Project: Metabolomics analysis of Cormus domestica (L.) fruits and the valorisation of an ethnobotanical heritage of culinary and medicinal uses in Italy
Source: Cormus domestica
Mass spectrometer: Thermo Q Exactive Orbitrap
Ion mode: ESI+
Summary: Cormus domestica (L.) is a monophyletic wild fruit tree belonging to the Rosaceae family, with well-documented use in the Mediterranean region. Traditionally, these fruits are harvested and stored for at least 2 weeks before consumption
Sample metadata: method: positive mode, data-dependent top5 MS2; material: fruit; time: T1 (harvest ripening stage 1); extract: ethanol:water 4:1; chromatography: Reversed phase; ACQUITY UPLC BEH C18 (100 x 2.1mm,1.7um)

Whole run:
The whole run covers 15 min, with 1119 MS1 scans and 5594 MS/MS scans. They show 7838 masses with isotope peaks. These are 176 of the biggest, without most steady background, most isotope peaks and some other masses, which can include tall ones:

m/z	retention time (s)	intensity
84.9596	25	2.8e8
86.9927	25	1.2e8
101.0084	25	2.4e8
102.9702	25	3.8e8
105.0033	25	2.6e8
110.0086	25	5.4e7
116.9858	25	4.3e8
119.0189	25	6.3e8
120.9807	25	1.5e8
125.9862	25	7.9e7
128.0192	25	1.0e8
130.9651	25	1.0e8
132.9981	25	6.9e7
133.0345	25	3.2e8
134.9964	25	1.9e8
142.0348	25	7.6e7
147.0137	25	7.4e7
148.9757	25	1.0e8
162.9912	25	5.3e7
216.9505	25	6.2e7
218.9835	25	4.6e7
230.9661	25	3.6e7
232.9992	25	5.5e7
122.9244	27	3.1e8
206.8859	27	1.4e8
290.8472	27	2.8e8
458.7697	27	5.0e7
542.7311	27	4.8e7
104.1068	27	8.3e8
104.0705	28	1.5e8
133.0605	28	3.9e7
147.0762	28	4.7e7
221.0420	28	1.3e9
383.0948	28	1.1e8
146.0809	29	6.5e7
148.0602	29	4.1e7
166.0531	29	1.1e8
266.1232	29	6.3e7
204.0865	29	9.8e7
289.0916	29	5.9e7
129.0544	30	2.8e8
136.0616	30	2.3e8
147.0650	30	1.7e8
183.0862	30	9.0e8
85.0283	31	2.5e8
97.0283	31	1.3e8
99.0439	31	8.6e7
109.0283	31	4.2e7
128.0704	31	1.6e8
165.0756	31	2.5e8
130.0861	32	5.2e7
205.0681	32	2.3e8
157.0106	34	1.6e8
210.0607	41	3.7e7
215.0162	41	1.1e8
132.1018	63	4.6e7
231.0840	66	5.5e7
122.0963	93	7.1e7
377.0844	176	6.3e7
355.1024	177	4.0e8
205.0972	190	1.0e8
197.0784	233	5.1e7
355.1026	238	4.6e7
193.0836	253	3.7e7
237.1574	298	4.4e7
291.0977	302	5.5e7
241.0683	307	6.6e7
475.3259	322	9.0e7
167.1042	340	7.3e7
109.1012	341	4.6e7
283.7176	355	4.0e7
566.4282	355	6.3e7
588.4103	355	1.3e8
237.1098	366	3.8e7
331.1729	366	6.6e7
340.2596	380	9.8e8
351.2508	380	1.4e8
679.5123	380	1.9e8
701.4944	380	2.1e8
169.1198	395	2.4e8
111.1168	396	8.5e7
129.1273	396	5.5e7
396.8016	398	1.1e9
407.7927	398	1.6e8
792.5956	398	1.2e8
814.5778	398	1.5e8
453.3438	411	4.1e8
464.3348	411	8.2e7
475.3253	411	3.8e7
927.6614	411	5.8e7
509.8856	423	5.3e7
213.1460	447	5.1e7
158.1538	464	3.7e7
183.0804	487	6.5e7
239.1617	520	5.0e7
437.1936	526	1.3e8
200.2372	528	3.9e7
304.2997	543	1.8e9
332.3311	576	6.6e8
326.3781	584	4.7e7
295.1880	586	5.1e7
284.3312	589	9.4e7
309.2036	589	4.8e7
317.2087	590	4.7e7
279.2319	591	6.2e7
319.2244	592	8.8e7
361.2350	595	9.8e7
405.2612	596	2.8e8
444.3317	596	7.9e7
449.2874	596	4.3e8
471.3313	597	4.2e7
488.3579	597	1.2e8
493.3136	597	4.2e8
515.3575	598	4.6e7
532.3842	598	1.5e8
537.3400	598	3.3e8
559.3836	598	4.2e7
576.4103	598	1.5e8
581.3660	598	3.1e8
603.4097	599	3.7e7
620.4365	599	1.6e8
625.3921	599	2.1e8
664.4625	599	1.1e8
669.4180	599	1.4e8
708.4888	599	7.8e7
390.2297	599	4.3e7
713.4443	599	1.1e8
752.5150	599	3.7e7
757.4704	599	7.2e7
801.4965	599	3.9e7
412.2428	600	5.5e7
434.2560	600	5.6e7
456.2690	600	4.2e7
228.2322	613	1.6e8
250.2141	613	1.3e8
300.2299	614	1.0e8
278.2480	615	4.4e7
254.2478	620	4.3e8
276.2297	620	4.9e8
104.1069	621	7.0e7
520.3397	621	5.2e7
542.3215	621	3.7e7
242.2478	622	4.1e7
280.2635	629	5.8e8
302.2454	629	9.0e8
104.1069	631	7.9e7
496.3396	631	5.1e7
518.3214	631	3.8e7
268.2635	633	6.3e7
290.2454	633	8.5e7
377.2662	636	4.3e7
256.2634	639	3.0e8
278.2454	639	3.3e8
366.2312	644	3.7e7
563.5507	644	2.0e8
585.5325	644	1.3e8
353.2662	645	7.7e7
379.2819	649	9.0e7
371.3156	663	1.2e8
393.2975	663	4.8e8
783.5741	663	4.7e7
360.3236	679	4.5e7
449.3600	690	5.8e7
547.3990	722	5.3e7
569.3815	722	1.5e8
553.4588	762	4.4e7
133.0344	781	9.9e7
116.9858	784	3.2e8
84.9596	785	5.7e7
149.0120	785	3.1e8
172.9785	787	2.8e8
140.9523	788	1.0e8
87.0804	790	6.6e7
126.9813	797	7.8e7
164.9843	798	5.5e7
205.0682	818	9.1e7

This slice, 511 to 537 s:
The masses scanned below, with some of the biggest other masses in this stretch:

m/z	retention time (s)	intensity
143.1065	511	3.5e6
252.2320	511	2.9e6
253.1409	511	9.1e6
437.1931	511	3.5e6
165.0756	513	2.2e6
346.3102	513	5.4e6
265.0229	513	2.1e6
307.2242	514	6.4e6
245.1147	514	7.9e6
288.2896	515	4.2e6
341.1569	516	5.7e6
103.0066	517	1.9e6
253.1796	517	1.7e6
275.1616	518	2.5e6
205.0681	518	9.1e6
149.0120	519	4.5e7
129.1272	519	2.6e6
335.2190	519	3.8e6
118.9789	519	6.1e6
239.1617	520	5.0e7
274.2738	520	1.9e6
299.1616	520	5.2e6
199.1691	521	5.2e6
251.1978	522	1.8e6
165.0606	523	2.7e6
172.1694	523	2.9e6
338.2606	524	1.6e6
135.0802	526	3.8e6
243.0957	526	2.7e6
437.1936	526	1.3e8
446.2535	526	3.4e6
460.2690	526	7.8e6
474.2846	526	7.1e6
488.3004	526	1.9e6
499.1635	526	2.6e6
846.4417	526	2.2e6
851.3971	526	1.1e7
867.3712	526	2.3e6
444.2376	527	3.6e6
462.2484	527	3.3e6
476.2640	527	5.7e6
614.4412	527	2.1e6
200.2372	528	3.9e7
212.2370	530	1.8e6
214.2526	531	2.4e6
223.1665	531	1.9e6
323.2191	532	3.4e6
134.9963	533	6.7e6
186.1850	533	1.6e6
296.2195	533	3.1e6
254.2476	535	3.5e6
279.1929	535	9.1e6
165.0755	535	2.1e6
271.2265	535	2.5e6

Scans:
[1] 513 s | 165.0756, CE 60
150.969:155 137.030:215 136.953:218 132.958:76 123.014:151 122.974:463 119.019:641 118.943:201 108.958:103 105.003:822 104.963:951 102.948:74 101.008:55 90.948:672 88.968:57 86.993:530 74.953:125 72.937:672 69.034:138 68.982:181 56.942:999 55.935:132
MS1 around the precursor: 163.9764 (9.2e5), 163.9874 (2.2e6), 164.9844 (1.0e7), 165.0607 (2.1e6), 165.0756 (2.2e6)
Likely formula C6H12O5 ([M+H]+, ion C6H13O5+). Some main peaks are unassigned, so the spectrum may be mixed. The spectrum may be mixed.

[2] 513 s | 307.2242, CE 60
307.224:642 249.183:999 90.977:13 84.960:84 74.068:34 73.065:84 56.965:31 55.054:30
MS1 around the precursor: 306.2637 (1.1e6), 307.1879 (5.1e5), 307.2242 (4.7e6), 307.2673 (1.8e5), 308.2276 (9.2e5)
Small ions: 73.065 C4H9O+. Tentative formulas, best first: C17H32NaO3+ 0.10.

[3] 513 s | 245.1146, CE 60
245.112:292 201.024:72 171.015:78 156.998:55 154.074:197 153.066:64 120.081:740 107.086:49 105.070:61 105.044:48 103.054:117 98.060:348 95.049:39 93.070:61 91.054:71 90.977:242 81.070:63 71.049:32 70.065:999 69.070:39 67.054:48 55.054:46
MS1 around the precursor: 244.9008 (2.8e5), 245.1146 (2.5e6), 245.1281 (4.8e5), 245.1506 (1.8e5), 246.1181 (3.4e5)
Small ions: 153.066 C7H9N2O2+, 120.081 C8H10N+, 105.070 C8H9+, 103.054 C8H7+, 98.060 C5H8NO+, 93.070 C7H9+, 91.054 C7H7+, 81.070 C6H9+, 70.065 C4H8N+. Possible markers: 120.081 (phenylalanine immonium), 70.065 (proline immonium). Tentative formulas, best first: C11H13N6O+ 0.23.

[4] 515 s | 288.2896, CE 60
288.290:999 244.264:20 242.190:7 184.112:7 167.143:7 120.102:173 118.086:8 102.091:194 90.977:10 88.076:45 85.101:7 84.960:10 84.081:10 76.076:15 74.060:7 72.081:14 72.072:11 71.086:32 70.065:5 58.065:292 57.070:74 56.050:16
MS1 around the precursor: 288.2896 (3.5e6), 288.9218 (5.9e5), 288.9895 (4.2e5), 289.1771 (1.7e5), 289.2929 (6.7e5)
Likely formula C17H38NO2 ([M]+, ion C17H38NO2+).
Ranked candidates for C17H38NO2 [M]+:
- dodecyl-bis(2-hydroxyethyl)-methylazanium, CCCCCCCCCCCC[N+](C)(CCO)CCO 0.50
- 2,3-dihydroxypropyl-dodecyl-dimethylazanium, CCCCCCCCCCCC[N+](C)(C)CC(O)CO 0.06
- other 0.44
Peaks:
- m/z 288.290 C17H38NO2+ precursor
- m/z 244.264 C15H34NO+ (loss of C2H4O)
- m/z 120.102 C5H14NO2+
- m/z 102.091 C5H12NO+
- m/z 88.076 C4H10NO+
- m/z 76.076 C3H10NO+
- m/z 72.081 C4H10N+
- m/z 71.086 C5H11+
- m/z 58.065 C3H8N+
- m/z 57.070 C4H9+
- m/z 56.050 C3H6N+

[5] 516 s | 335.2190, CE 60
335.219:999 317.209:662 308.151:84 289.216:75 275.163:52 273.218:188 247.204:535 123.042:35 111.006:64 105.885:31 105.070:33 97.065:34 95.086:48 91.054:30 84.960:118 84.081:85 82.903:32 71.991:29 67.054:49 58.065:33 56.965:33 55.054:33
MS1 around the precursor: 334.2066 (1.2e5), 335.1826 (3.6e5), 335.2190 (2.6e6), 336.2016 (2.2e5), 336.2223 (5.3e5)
Neutral losses: H2O to 317.209. Small ions: 97.065 C6H9O+, 95.086 C7H11+, 84.081 C5H10N+, 67.054 C5H7+, 58.065 C3H8N+.

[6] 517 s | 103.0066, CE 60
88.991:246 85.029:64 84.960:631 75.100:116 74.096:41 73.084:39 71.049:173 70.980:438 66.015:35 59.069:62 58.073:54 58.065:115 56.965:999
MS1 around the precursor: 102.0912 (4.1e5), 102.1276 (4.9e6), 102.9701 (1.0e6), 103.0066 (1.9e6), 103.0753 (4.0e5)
Likely inorganic or metal-containing ion. The spectrum may be mixed.

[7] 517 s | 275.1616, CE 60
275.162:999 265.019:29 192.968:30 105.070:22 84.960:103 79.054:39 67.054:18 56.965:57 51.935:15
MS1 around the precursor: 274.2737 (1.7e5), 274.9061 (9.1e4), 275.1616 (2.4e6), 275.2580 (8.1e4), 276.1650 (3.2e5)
Small ions: 105.070 C8H9+, 79.054 C6H7+.

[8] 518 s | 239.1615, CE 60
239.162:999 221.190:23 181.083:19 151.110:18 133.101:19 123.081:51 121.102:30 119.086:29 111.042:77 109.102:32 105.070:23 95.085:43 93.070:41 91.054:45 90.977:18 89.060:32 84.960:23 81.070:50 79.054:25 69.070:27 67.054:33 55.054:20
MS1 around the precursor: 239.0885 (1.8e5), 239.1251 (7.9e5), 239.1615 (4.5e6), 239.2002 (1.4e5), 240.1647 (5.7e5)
Likely formula C12H24O3 ([M+Na]+, ion C12H24NaO3+).
Peaks:
- m/z 239.162 C12H24NaO3+ precursor
- m/z 181.083 C8H14NaO3+ (loss of C4H10)
- m/z 151.110 C8H16NaO+ (loss of C4H8O2)
- m/z 133.101 C10H13+
- m/z 123.081 C8H11O+
- m/z 121.102 C9H13+
- m/z 119.086 C9H11+
- m/z 111.042 C4H8NaO2+
- m/z 109.102 C8H13+
- m/z 105.070 C8H9+
- m/z 95.085 C7H11+
- m/z 93.070 C7H9+
- m/z 91.054 C7H7+
- m/z 81.070 C6H9+
- m/z 79.054 C6H7+
- m/z 69.070 C5H9+
- m/z 67.054 C5H7+
- m/z 55.054 C4H7+

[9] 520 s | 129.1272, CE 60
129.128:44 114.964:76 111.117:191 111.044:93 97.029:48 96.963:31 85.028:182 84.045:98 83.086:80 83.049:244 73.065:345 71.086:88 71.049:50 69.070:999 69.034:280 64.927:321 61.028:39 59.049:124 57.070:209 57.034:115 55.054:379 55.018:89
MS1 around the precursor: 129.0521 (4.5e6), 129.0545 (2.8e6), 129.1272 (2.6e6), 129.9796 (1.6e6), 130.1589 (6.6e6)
Likely formula C8H16O ([M+H]+, ion C8H17O+). The spectrum may be mixed.
Peaks:
- m/z 129.128 C8H17O+ precursor
- m/z 111.117 C8H15+ (loss of H2O)
- m/z 83.086 C6H11+ (loss of C2H6O)
- m/z 73.065 C4H9O+ (loss of C4H8)
- m/z 71.086 C5H11+ (loss of C3H6O)
- m/z 71.049 C4H7O+ (loss of C4H10)
- m/z 69.070 C5H9+ (loss of C3H8O)
- m/z 59.049 C3H7O+ (loss of C5H10)
- m/z 57.070 C4H9+ (loss of C4H8O)
- m/z 57.034 C3H5O+ (loss of C5H12)
- m/z 55.054 C4H7+ (loss of C4H10O)

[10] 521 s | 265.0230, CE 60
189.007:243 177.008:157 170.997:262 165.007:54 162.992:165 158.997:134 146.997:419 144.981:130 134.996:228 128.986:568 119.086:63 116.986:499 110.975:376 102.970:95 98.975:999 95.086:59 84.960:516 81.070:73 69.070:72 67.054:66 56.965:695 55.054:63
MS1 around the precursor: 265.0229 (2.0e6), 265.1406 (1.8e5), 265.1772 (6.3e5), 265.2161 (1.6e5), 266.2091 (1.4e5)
Probably not a sample metabolite as such: calcium adduct ion, CaC7H13O8+.

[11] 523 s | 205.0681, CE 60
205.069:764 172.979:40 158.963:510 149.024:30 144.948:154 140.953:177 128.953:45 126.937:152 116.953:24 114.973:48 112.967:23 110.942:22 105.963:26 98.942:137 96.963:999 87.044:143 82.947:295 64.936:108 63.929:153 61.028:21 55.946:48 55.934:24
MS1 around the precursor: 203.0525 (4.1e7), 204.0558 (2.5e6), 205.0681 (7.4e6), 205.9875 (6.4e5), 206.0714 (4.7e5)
Composition C6H14NaO6+; not identified further. This ion alone may not settle the call. Some main peaks are unassigned, so the spectrum may be mixed.

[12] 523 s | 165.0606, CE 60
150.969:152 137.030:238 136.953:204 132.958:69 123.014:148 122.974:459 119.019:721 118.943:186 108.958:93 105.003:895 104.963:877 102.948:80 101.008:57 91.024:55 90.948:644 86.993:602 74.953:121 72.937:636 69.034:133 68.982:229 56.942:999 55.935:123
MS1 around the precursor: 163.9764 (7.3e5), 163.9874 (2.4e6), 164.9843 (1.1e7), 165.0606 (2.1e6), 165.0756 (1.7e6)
Probably not a sample metabolite as such: magnesium adduct ion, MgC4H13O5+. This scan alone may not settle the call. The spectrum may be mixed.

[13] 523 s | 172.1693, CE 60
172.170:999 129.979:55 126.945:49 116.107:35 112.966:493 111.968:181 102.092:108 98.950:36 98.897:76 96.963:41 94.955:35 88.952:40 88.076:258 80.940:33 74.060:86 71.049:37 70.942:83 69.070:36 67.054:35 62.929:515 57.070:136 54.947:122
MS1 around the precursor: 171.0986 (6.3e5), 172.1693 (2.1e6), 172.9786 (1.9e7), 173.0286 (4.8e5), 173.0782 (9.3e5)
Likely formula C10H21NO ([M+H]+, ion C10H22NO+).

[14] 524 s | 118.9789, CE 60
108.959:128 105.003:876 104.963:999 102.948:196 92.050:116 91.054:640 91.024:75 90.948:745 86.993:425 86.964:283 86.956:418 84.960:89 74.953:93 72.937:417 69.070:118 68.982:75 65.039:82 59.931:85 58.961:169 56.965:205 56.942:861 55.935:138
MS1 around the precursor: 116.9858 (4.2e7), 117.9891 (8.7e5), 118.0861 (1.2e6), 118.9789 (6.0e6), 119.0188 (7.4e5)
Likely inorganic or metal-containing ion.

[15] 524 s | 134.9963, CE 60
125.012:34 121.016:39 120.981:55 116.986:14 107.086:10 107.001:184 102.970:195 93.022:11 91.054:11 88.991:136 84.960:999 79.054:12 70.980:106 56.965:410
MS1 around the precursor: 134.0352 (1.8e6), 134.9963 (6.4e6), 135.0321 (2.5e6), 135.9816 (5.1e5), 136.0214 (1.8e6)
Probably not a sample metabolite as such: calcium adduct ion, CaC2H7O4+.

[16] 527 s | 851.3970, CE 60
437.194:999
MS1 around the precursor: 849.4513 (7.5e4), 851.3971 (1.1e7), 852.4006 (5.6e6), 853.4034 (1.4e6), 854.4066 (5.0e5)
[2M+Na]+ of C24H30O6; a weak lead is Dimethyldibenzylidene sorbitol, Cc1ccc(C2OC3COC(c4ccc(C)c(C)c4)OC3C(C(O)CO)O2)cc1C or something close to it. This ion alone may not settle the call.
Peaks:
- m/z 437.194 C24H30NaO6+

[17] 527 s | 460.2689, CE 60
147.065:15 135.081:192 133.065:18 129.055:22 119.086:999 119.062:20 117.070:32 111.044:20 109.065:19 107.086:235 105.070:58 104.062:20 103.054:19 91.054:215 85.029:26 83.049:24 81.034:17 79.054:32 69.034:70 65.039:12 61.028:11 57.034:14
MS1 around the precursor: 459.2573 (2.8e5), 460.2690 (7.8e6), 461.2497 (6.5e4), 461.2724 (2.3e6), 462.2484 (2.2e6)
Precursor ion composition C26H38NO6+; no structure assigned.
Peaks:
- m/z 135.081 C9H11O+
- m/z 119.086 C9H11+
- m/z 107.086 C8H11+
- m/z 105.070 C8H9+
- m/z 91.054 C7H7+
- m/z 69.034 C4H5O+

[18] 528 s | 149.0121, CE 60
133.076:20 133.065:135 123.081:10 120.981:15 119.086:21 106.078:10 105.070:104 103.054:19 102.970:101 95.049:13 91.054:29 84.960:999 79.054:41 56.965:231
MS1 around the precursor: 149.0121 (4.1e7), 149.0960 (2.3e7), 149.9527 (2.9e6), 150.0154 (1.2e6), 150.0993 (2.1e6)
Probably not a sample metabolite as such: calcium adduct ion, CaC3H9O4+.

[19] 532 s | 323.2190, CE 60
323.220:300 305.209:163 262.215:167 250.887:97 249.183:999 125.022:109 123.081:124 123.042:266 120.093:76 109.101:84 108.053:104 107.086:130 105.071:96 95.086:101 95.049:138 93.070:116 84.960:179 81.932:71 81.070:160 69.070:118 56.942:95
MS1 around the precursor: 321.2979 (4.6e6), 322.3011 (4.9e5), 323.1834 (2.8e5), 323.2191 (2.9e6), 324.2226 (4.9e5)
Best ion formula, uncertain: C17H32NaO4+. The call may need more than this one scan.
Peaks:
- m/z 323.220 C17H32NaO4+ precursor
- m/z 305.209 C17H30NaO3+ (loss of H2O)
- m/z 249.183 C14H26NaO2+ (loss of C3H6O2)
- m/z 125.022 C4H6NaO3+
- m/z 123.081 C8H11O+
- m/z 123.042 C5H8NaO2+
- m/z 109.101 C8H13+
- m/z 107.086 C8H11+
- m/z 105.071 C8H9+
- m/z 95.086 C7H11+
- m/z 95.049 C6H7O+
- m/z 93.070 C7H9+
- m/z 81.070 C6H9+
- m/z 69.070 C5H9+

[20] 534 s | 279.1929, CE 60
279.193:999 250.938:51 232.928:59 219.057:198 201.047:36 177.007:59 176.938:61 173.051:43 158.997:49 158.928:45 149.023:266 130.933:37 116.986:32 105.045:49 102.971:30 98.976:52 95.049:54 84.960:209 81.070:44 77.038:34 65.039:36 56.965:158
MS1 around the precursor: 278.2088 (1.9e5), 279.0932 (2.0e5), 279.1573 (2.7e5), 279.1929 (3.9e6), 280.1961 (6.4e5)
Small ions: 81.070 C6H9+, 77.038 C6H5+, 65.039 C5H5+.

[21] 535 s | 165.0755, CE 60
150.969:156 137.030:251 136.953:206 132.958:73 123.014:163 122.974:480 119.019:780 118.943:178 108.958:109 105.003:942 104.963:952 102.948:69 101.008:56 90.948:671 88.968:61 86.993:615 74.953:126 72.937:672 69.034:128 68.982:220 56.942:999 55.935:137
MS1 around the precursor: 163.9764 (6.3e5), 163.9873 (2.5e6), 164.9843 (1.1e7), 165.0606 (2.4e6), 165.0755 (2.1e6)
Likely formula C6H12O5 ([M+H]+, ion C6H13O5+). Some main peaks are unassigned, so the spectrum may be mixed. The spectrum may be mixed.

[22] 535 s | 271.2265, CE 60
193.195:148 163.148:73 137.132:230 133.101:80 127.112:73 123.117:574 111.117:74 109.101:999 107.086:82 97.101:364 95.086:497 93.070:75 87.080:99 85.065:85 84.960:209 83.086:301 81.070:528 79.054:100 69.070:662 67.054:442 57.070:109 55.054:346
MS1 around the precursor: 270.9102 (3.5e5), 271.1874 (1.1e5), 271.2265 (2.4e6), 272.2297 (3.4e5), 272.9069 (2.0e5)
Composition C16H31O3+; not identified further.
Peaks:
- m/z 193.195 C14H25+ (loss of C2H6O3)
- m/z 137.132 C10H17+
- m/z 133.101 C10H13+
- m/z 127.112 C8H15O+
- m/z 123.117 C9H15+
- m/z 111.117 C8H15+
- m/z 109.101 C8H13+
- m/z 107.086 C8H11+
- m/z 97.101 C7H13+
- m/z 95.086 C7H11+
- m/z 93.070 C7H9+
- m/z 87.080 C5H11O+
- m/z 85.065 C5H9O+
- m/z 83.086 C6H11+
- m/z 81.070 C6H9+
- m/z 79.054 C6H7+
- m/z 69.070 C5H9+
- m/z 67.054 C5H7+
- m/z 57.070 C4H9+
- m/z 55.054 C4H7+

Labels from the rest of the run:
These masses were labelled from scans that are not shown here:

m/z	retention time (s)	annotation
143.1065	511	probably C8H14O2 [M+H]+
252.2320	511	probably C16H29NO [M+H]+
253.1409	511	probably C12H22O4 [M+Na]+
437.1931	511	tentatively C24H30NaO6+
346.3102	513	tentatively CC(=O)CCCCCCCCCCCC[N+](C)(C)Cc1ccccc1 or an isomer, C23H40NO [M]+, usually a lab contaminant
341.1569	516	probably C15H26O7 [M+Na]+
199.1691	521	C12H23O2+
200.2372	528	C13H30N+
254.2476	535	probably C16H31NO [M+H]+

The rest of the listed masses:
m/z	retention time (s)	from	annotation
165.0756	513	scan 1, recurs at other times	probably C6H12O5 [M+H]+ (the spectrum may be mixed) (perhaps background, or a peak's tail)
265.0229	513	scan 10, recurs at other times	probably a calcium adduct ion (perhaps background, or a peak's tail)
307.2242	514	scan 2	unknown
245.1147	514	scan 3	unknown
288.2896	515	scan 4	probably C17H38NO2 [M]+
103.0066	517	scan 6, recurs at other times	probably an inorganic or metal-containing ion (perhaps background, or a peak's tail)
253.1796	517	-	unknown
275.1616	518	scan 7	unknown
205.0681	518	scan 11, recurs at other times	probably C6H14NaO6+ (the spectrum may be mixed) (perhaps background, or a peak's tail)
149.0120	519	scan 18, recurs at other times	probably a calcium adduct ion (perhaps background, or a peak's tail)
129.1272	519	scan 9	probably C8H16O [M+H]+ (the spectrum may be mixed)
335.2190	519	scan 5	unknown
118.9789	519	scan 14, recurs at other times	probably an inorganic or metal-containing ion (perhaps background, or a peak's tail)
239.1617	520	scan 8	probably C12H24O3 [M+Na]+
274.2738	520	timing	probably [2M+NH4]+ of the molecule that gives 129.1272 (C8H16O)
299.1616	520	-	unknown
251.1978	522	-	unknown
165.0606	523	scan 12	probably a magnesium adduct ion
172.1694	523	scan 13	probably C10H21NO [M+H]+
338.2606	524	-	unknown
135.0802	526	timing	probably an in-source fragment of the molecule that gives 460.2690 (C26H38NO6+)
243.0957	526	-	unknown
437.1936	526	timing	probably [M+Na]+ of the molecule that gives 851.3971 (tentatively Dimethyldibenzylidene sorbitol or an isomer)
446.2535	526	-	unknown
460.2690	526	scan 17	C26H38NO6+
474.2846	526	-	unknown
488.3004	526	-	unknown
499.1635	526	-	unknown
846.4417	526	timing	probably [2M+NH4]+ of the molecule that gives 851.3971 (tentatively Dimethyldibenzylidene sorbitol or an isomer)
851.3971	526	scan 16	tentatively Dimethyldibenzylidene sorbitol or an isomer, C24H30O6 [2M+Na]+
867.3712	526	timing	probably [2M+K]+ of the molecule that gives 851.3971 (tentatively Dimethyldibenzylidene sorbitol or an isomer)
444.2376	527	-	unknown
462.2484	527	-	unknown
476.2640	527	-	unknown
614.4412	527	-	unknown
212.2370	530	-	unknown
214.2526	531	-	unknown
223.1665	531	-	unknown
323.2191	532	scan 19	tentatively C17H32NaO4+
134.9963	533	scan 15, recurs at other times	probably a calcium adduct ion (perhaps background, or a peak's tail)
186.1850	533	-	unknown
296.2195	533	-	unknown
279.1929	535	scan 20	unknown
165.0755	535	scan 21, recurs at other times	probably C6H12O5 [M+H]+ (the spectrum may be mixed) (perhaps background, or a peak's tail)
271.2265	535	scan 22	C16H31O3+

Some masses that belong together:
- At 519 s, 2 masses probably come from one molecule, C8H16O: 129.1272 [M+H]+ and 274.2738 [2M+NH4]+.
- At 526 s, 4 masses probably come from one molecule, tentatively Dimethyldibenzylidene sorbitol or an isomer (C24H30O6): 851.3971 [2M+Na]+, 437.1936 [M+Na]+, 846.4417 [2M+NH4]+ and 867.3712 [2M+K]+.